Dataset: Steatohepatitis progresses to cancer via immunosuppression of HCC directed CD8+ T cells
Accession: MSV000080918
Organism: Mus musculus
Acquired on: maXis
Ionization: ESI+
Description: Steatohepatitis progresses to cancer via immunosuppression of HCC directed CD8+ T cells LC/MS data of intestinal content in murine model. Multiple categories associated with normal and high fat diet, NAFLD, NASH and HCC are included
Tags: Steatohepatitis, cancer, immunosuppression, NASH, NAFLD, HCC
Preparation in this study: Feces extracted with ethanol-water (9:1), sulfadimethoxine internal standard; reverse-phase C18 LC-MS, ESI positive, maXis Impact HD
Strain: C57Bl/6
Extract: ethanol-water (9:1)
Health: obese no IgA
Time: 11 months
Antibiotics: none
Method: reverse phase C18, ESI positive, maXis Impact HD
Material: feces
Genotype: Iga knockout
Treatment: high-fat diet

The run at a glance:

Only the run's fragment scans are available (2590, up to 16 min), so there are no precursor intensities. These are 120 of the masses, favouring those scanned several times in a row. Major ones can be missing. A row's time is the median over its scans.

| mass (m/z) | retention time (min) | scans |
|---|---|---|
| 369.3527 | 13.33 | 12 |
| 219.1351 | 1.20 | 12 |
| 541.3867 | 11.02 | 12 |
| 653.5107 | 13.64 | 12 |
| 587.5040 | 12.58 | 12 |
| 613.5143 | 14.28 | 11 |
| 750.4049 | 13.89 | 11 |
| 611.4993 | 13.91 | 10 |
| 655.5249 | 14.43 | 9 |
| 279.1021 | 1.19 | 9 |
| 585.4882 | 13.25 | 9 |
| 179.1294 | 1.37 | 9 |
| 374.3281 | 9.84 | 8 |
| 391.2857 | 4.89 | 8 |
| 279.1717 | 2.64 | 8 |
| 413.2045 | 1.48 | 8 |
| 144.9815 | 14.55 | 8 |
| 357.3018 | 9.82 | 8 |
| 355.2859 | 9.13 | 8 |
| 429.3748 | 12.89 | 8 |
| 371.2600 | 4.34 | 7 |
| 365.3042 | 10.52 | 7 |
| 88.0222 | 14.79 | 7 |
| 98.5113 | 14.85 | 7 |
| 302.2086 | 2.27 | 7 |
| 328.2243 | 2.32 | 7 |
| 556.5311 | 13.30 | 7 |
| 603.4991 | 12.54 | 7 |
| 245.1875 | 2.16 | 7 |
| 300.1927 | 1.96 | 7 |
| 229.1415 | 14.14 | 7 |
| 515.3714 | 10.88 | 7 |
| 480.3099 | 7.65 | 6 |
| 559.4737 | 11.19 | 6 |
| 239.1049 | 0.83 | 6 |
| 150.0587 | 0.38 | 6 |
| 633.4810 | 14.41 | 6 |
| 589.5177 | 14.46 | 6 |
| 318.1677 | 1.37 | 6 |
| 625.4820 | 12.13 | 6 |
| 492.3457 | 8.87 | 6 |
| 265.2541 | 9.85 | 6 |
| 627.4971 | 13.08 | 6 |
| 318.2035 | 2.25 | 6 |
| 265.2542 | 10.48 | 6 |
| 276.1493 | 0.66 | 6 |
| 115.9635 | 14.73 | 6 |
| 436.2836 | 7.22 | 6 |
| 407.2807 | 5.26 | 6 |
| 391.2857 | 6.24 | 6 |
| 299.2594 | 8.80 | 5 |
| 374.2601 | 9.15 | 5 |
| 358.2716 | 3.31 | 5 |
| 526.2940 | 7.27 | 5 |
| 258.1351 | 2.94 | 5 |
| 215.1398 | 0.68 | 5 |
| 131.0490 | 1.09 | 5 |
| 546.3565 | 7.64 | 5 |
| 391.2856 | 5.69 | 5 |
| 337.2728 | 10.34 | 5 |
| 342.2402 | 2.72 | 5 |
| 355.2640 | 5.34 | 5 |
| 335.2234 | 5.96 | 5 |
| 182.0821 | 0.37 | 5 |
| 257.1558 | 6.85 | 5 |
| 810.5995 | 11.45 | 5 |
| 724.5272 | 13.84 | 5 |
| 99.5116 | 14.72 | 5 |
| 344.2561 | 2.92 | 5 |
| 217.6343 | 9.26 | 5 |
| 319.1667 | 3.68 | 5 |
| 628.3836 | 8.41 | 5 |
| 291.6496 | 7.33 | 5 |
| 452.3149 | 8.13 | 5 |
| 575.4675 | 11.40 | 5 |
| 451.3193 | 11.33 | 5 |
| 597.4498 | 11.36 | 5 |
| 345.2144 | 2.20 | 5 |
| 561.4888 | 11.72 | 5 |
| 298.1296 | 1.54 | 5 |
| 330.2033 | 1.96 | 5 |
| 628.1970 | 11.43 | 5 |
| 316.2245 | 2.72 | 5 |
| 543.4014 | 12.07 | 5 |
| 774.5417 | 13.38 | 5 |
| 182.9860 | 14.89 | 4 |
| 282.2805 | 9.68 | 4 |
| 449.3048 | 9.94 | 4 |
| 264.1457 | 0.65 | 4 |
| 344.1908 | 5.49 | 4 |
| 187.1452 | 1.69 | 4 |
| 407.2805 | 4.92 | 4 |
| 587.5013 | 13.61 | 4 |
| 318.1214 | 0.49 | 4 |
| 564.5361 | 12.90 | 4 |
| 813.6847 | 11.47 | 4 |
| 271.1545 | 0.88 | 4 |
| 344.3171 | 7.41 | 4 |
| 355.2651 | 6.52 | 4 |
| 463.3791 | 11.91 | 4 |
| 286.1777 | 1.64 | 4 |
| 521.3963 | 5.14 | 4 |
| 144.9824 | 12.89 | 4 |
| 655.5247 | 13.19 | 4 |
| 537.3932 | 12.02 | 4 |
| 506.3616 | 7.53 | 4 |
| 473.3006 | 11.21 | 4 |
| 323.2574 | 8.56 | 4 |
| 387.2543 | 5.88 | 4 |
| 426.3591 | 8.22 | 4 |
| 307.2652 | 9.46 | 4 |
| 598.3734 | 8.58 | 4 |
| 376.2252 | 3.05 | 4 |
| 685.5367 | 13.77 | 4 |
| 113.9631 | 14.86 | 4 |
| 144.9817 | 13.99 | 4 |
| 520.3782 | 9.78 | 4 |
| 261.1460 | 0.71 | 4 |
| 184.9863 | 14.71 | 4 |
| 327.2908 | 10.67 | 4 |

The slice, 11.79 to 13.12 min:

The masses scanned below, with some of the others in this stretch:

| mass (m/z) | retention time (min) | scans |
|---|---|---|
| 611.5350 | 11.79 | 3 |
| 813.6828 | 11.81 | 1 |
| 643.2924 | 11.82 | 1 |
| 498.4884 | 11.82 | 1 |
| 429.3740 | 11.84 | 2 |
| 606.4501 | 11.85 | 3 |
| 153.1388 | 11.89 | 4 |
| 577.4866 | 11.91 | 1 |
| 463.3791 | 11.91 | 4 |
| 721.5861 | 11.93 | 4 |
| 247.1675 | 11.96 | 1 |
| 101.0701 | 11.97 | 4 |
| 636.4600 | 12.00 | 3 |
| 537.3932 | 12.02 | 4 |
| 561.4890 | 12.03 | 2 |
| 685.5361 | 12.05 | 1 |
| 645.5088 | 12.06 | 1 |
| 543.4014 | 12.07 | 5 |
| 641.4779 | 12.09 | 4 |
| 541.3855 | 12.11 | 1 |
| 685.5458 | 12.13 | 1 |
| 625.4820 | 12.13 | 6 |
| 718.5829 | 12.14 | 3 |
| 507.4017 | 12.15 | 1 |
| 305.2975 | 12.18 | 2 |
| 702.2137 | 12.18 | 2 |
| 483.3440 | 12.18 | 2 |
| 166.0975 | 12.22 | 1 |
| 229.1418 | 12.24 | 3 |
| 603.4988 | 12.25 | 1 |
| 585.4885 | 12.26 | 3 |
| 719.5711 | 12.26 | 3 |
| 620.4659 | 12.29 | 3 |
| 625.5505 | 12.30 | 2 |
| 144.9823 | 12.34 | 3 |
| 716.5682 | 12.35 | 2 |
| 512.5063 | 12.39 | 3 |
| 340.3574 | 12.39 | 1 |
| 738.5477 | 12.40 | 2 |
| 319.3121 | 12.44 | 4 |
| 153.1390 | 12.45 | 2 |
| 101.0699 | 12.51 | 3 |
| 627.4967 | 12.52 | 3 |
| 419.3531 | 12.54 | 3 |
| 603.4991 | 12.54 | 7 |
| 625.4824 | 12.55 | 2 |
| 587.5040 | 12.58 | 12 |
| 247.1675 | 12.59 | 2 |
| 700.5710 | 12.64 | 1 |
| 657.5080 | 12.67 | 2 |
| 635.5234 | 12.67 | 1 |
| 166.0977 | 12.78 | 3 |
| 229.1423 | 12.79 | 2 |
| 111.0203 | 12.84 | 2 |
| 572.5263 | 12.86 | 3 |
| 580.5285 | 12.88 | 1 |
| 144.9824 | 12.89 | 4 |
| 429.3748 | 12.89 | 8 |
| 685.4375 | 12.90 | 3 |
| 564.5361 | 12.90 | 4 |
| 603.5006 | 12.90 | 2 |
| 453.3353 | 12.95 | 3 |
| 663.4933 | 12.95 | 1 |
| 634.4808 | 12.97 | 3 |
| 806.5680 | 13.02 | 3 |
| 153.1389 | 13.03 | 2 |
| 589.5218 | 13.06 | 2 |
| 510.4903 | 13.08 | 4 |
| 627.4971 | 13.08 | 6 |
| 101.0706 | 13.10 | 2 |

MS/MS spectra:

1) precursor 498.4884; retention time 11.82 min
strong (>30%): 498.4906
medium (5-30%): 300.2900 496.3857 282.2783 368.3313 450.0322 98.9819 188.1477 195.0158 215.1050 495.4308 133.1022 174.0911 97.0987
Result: Ion formula probably C31H64NO3+. A better scan would help confirm this.

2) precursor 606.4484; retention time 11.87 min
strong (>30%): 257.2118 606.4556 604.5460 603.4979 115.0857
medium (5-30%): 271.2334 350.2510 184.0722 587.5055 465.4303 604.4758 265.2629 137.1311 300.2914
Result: Losses from the precursor: C2H8NO4P to 465.4303. Fragments with one fitting formula: 115.0857 C5H11N2O+. Formula: undetermined. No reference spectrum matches.

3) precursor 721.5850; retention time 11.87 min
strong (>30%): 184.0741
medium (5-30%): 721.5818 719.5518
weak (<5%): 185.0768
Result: Ion formula probably C39H82N2O7P+.
Fragment ions:
721.5818: precursor
184.0741: C5H15NO4P+

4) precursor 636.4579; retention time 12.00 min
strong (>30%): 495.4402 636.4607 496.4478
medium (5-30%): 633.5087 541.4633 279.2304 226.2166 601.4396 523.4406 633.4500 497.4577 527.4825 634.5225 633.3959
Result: Likely formula C33H66NO8P ([M+H]+, ion C33H67NO8P+). Likely class: Glycerophospholipids.
Fragment ions:
636.4607: precursor
497.4577: C31H61O4+ (C2H6NO4P lost)
495.4402: C31H59O4+ (C2H8NO4P lost)
279.2304: C18H31O2+
226.2166: C14H28NO+

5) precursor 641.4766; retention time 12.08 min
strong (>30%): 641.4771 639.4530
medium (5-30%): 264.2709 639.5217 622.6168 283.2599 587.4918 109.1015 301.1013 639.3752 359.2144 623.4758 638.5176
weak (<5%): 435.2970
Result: Ion formula probably C40H65O6+. A better scan would help confirm this.

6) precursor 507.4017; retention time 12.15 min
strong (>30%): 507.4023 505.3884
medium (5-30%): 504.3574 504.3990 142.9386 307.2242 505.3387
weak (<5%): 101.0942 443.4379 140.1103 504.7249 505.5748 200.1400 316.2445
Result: Ion formula probably C31H55O5+. A better scan would help confirm this.

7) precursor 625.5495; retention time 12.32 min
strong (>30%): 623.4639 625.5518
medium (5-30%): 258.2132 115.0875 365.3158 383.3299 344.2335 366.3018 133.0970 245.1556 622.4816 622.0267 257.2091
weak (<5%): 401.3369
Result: Ion formula probably C37H73N2O5+. A better scan would help confirm this.

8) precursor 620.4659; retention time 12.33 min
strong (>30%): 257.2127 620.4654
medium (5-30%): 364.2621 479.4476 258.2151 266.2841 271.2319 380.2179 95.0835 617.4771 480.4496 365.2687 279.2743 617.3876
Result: Tentatively the lipid PE O-28:1 (C33H66NO7P, [M+H]+).
Fragment ions:
620.4654: precursor
479.4476: C31H59O3+ (C2H8NO4P lost)
380.2179: C17H35NO6P+
364.2621: C18H39NO4P+
266.2841: C18H36N+
257.2127: C15H29O3+

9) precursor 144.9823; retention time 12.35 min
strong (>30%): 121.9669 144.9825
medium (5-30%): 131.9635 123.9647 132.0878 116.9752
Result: Likely inorganic or metal-containing ion.

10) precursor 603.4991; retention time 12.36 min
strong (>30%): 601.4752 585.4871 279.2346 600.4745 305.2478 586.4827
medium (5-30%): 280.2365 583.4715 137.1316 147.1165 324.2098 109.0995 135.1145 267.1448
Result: Ion formula probably C38H67O5+.

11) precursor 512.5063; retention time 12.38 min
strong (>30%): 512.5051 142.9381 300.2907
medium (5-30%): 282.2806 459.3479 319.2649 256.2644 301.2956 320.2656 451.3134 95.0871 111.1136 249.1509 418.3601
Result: Ion formula probably C32H66NO3+. A better scan would help confirm this.

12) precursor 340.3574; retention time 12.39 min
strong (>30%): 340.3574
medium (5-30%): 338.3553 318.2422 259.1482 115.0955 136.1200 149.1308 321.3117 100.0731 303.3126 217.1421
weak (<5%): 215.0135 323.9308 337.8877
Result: Ion formula probably C22H46NO+. A better scan would help confirm this.

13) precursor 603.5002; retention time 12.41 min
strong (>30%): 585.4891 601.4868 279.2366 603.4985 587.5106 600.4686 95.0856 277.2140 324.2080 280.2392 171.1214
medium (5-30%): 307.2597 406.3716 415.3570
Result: The ion is C38H67O5+.

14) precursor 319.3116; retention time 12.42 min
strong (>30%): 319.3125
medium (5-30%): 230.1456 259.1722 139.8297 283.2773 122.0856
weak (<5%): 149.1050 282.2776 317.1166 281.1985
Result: Ion formula probably C21H39N2+. A better scan would help confirm this.

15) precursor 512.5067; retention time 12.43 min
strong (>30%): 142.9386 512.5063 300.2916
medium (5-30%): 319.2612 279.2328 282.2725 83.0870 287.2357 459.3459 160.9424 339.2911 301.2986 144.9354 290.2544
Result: Ion formula probably C32H66NO3+. A better scan would help confirm this.

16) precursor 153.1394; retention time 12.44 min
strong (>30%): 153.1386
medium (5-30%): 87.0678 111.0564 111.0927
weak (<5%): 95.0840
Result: Ion formula probably C9H17N2+.

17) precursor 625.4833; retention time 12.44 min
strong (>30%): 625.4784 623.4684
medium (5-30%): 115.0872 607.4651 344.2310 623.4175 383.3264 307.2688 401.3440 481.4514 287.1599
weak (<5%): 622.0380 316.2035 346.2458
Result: Ion formula probably C38H66NaO5+. Another ion of the same compound would help confirm this.

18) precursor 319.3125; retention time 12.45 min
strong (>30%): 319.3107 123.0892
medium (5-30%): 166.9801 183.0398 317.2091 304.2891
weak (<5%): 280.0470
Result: Ion formula probably C21H39N2+. A better scan would help confirm this.

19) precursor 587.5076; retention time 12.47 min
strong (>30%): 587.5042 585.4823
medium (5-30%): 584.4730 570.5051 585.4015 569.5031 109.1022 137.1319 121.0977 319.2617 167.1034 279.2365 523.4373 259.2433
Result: Ion formula probably C38H67O4+. A better scan would help confirm this.

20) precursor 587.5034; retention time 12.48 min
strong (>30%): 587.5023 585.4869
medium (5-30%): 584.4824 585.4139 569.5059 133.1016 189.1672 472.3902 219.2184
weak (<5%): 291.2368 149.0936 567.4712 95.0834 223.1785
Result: Ion formula probably C38H67O4+. A better scan would help confirm this.

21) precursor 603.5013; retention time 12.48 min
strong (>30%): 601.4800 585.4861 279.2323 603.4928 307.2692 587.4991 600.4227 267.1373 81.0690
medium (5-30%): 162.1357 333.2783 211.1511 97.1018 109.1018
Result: Losses from the precursor: H2O to 585.4861. Fragments with one fitting formula: 109.1018 C8H13+, 97.1018 C7H13+. Formula: undetermined. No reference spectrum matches.

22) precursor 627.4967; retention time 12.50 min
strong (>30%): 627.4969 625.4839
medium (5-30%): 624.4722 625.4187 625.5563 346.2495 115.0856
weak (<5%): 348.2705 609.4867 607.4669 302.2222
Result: Ion formula probably C38H68NaO5+. Another ion of the same compound would help confirm this.

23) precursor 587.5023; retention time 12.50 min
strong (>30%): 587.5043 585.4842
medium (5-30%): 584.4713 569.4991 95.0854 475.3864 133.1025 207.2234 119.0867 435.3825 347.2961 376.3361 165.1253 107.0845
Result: Ion formula probably C38H67O4+. A better scan would help confirm this.

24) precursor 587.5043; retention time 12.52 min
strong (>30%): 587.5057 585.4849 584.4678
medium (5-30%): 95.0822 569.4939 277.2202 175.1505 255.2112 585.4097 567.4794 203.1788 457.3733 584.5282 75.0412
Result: Ion formula probably C38H67O4+.

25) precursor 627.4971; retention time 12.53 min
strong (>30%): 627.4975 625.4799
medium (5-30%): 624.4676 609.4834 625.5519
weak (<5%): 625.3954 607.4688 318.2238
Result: Ion formula probably C38H68NaO5+. Another ion of the same compound would help confirm this.

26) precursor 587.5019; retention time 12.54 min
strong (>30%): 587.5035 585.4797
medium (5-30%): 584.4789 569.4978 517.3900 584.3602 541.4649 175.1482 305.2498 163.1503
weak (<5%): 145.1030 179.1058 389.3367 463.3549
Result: Ion formula probably C38H67O4+. A better scan would help confirm this.

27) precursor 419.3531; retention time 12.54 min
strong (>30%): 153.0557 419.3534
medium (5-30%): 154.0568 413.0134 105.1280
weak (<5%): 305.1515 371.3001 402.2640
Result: Ion formula probably C27H47O3+.
Structure candidates for C27H46O3 [M+H]+, most likely first:
methyl 4-nonadecoxybenzoate, CCCCCCCCCCCCCCCCCCCOc1ccc(C(=O)OC)cc1, p=0.12
other, p=0.88
Fragment ions:
419.3534: precursor
153.0557: C8H9O3+

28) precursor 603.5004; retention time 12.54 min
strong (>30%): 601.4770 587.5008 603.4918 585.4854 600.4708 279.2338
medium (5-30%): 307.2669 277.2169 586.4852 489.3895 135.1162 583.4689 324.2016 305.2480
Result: Losses from the precursor: H2O to 585.4854. Formula: undetermined. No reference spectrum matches.

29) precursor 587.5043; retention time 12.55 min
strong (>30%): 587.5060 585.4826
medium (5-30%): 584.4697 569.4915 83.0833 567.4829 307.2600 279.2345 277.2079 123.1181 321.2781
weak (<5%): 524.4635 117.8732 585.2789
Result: Ion formula probably C38H67O4+. A better scan would help confirm this.

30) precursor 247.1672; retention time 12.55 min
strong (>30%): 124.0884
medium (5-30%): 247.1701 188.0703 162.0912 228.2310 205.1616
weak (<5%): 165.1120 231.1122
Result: Ion formula probably C12H19N6+. A better scan would help confirm this. Some main peaks are unassigned, so the spectrum may be mixed.

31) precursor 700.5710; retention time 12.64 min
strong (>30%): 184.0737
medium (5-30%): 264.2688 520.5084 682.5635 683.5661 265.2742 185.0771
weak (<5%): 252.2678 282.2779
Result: Formula: undetermined. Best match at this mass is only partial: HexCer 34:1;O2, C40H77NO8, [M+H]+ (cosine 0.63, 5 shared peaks).

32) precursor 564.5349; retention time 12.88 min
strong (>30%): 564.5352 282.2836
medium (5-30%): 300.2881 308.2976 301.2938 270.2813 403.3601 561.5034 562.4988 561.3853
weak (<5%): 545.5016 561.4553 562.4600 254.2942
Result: Ion formula probably C36H70NO3+.

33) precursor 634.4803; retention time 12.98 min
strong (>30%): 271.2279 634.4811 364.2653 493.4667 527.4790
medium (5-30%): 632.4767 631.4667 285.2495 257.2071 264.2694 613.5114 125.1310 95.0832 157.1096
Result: Ion formula probably C34H69NO7P+.

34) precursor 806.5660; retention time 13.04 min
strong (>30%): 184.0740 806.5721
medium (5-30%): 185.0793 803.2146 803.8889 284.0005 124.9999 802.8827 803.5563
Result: Likely the lipid PC 38:6 (C46H80NO8P, [M+H]+).
Fragment ions:
806.5721: precursor
184.0740: C5H15NO4P+
124.9999: C2H6O4P+

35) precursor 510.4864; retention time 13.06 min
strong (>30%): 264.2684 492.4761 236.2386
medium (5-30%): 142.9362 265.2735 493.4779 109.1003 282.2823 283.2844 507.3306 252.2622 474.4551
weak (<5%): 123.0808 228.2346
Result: Tentatively the lipid Cer 32:1;O2 (C32H63NO3, [M+H]+).
Fragment ions:
492.4761: C32H62NO2+ (H2O lost)
264.2684: C18H34N+
236.2386: C16H30N+
123.0808: C8H11O+
109.1003: C8H13+

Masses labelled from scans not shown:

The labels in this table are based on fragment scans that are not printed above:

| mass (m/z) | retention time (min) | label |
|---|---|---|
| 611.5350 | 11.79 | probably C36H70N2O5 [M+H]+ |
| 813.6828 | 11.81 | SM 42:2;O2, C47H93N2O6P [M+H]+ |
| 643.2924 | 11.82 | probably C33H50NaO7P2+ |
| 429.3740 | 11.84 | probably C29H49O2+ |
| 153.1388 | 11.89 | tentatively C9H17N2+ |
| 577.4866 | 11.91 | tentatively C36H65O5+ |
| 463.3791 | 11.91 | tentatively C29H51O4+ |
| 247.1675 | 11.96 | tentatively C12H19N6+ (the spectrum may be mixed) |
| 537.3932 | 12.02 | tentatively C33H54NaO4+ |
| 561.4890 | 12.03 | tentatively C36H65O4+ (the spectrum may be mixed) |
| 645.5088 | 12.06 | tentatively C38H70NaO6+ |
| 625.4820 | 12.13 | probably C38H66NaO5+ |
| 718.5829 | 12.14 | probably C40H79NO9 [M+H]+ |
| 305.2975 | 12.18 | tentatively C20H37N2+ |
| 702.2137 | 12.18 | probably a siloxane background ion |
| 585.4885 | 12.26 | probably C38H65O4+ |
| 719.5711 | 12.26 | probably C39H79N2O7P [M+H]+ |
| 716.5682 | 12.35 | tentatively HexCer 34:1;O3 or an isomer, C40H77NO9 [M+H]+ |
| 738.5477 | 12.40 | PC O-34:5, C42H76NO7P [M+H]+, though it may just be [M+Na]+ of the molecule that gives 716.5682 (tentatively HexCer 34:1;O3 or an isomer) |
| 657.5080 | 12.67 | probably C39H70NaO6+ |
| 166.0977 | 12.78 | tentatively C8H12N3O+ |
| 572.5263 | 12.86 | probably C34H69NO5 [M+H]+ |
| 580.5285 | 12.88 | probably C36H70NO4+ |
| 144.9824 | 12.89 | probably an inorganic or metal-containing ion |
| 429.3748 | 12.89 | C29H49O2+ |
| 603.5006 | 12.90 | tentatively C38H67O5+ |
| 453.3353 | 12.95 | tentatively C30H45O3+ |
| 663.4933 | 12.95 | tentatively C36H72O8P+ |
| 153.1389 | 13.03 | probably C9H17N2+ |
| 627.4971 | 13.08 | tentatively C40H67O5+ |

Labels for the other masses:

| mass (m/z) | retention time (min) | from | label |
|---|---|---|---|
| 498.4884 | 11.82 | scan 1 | tentatively C31H64NO3+ |
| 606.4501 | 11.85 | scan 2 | no label |
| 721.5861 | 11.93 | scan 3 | tentatively C39H82N2O7P+ |
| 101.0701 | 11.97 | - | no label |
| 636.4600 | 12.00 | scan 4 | probably C33H66NO8P [M+H]+ |
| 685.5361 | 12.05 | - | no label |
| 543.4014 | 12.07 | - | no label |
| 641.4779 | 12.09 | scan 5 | tentatively C40H65O6+ |
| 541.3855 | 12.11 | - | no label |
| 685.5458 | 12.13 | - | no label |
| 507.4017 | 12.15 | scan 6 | tentatively C31H55O5+ |
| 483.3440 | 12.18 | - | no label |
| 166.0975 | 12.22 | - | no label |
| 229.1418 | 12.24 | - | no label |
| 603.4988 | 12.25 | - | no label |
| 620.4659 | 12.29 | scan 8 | tentatively PE O-28:1, C33H66NO7P [M+H]+ |
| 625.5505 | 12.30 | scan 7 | tentatively C37H73N2O5+ |
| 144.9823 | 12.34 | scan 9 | probably an inorganic or metal-containing ion |
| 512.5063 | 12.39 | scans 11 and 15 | tentatively C32H66NO3+ |
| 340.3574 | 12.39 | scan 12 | tentatively C22H46NO+ |
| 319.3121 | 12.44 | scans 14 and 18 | tentatively C21H39N2+ |
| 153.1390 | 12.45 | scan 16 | tentatively C9H17N2+ |
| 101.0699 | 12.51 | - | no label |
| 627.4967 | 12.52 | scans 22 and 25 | tentatively C38H68NaO5+ |
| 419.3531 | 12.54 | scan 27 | tentatively C27H47O3+ |
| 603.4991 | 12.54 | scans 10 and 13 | tentatively C38H67O5+ |
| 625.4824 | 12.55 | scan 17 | tentatively C38H66NaO5+ |
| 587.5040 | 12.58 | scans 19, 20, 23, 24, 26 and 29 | tentatively C38H67O4+ |
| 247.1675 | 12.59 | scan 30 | tentatively C12H19N6+ (the spectrum may be mixed) |
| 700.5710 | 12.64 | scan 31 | no label |
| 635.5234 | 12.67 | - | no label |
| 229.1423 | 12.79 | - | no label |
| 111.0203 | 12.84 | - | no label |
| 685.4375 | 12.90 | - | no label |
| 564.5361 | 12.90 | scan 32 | tentatively C36H70NO3+ |
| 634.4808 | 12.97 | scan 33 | tentatively C34H69NO7P+ |
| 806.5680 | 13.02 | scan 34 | likely PC 38:6, C46H80NO8P [M+H]+ |
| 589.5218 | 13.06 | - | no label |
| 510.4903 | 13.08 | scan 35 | tentatively Cer 32:1;O2, C32H63NO3 [M+H]+ |
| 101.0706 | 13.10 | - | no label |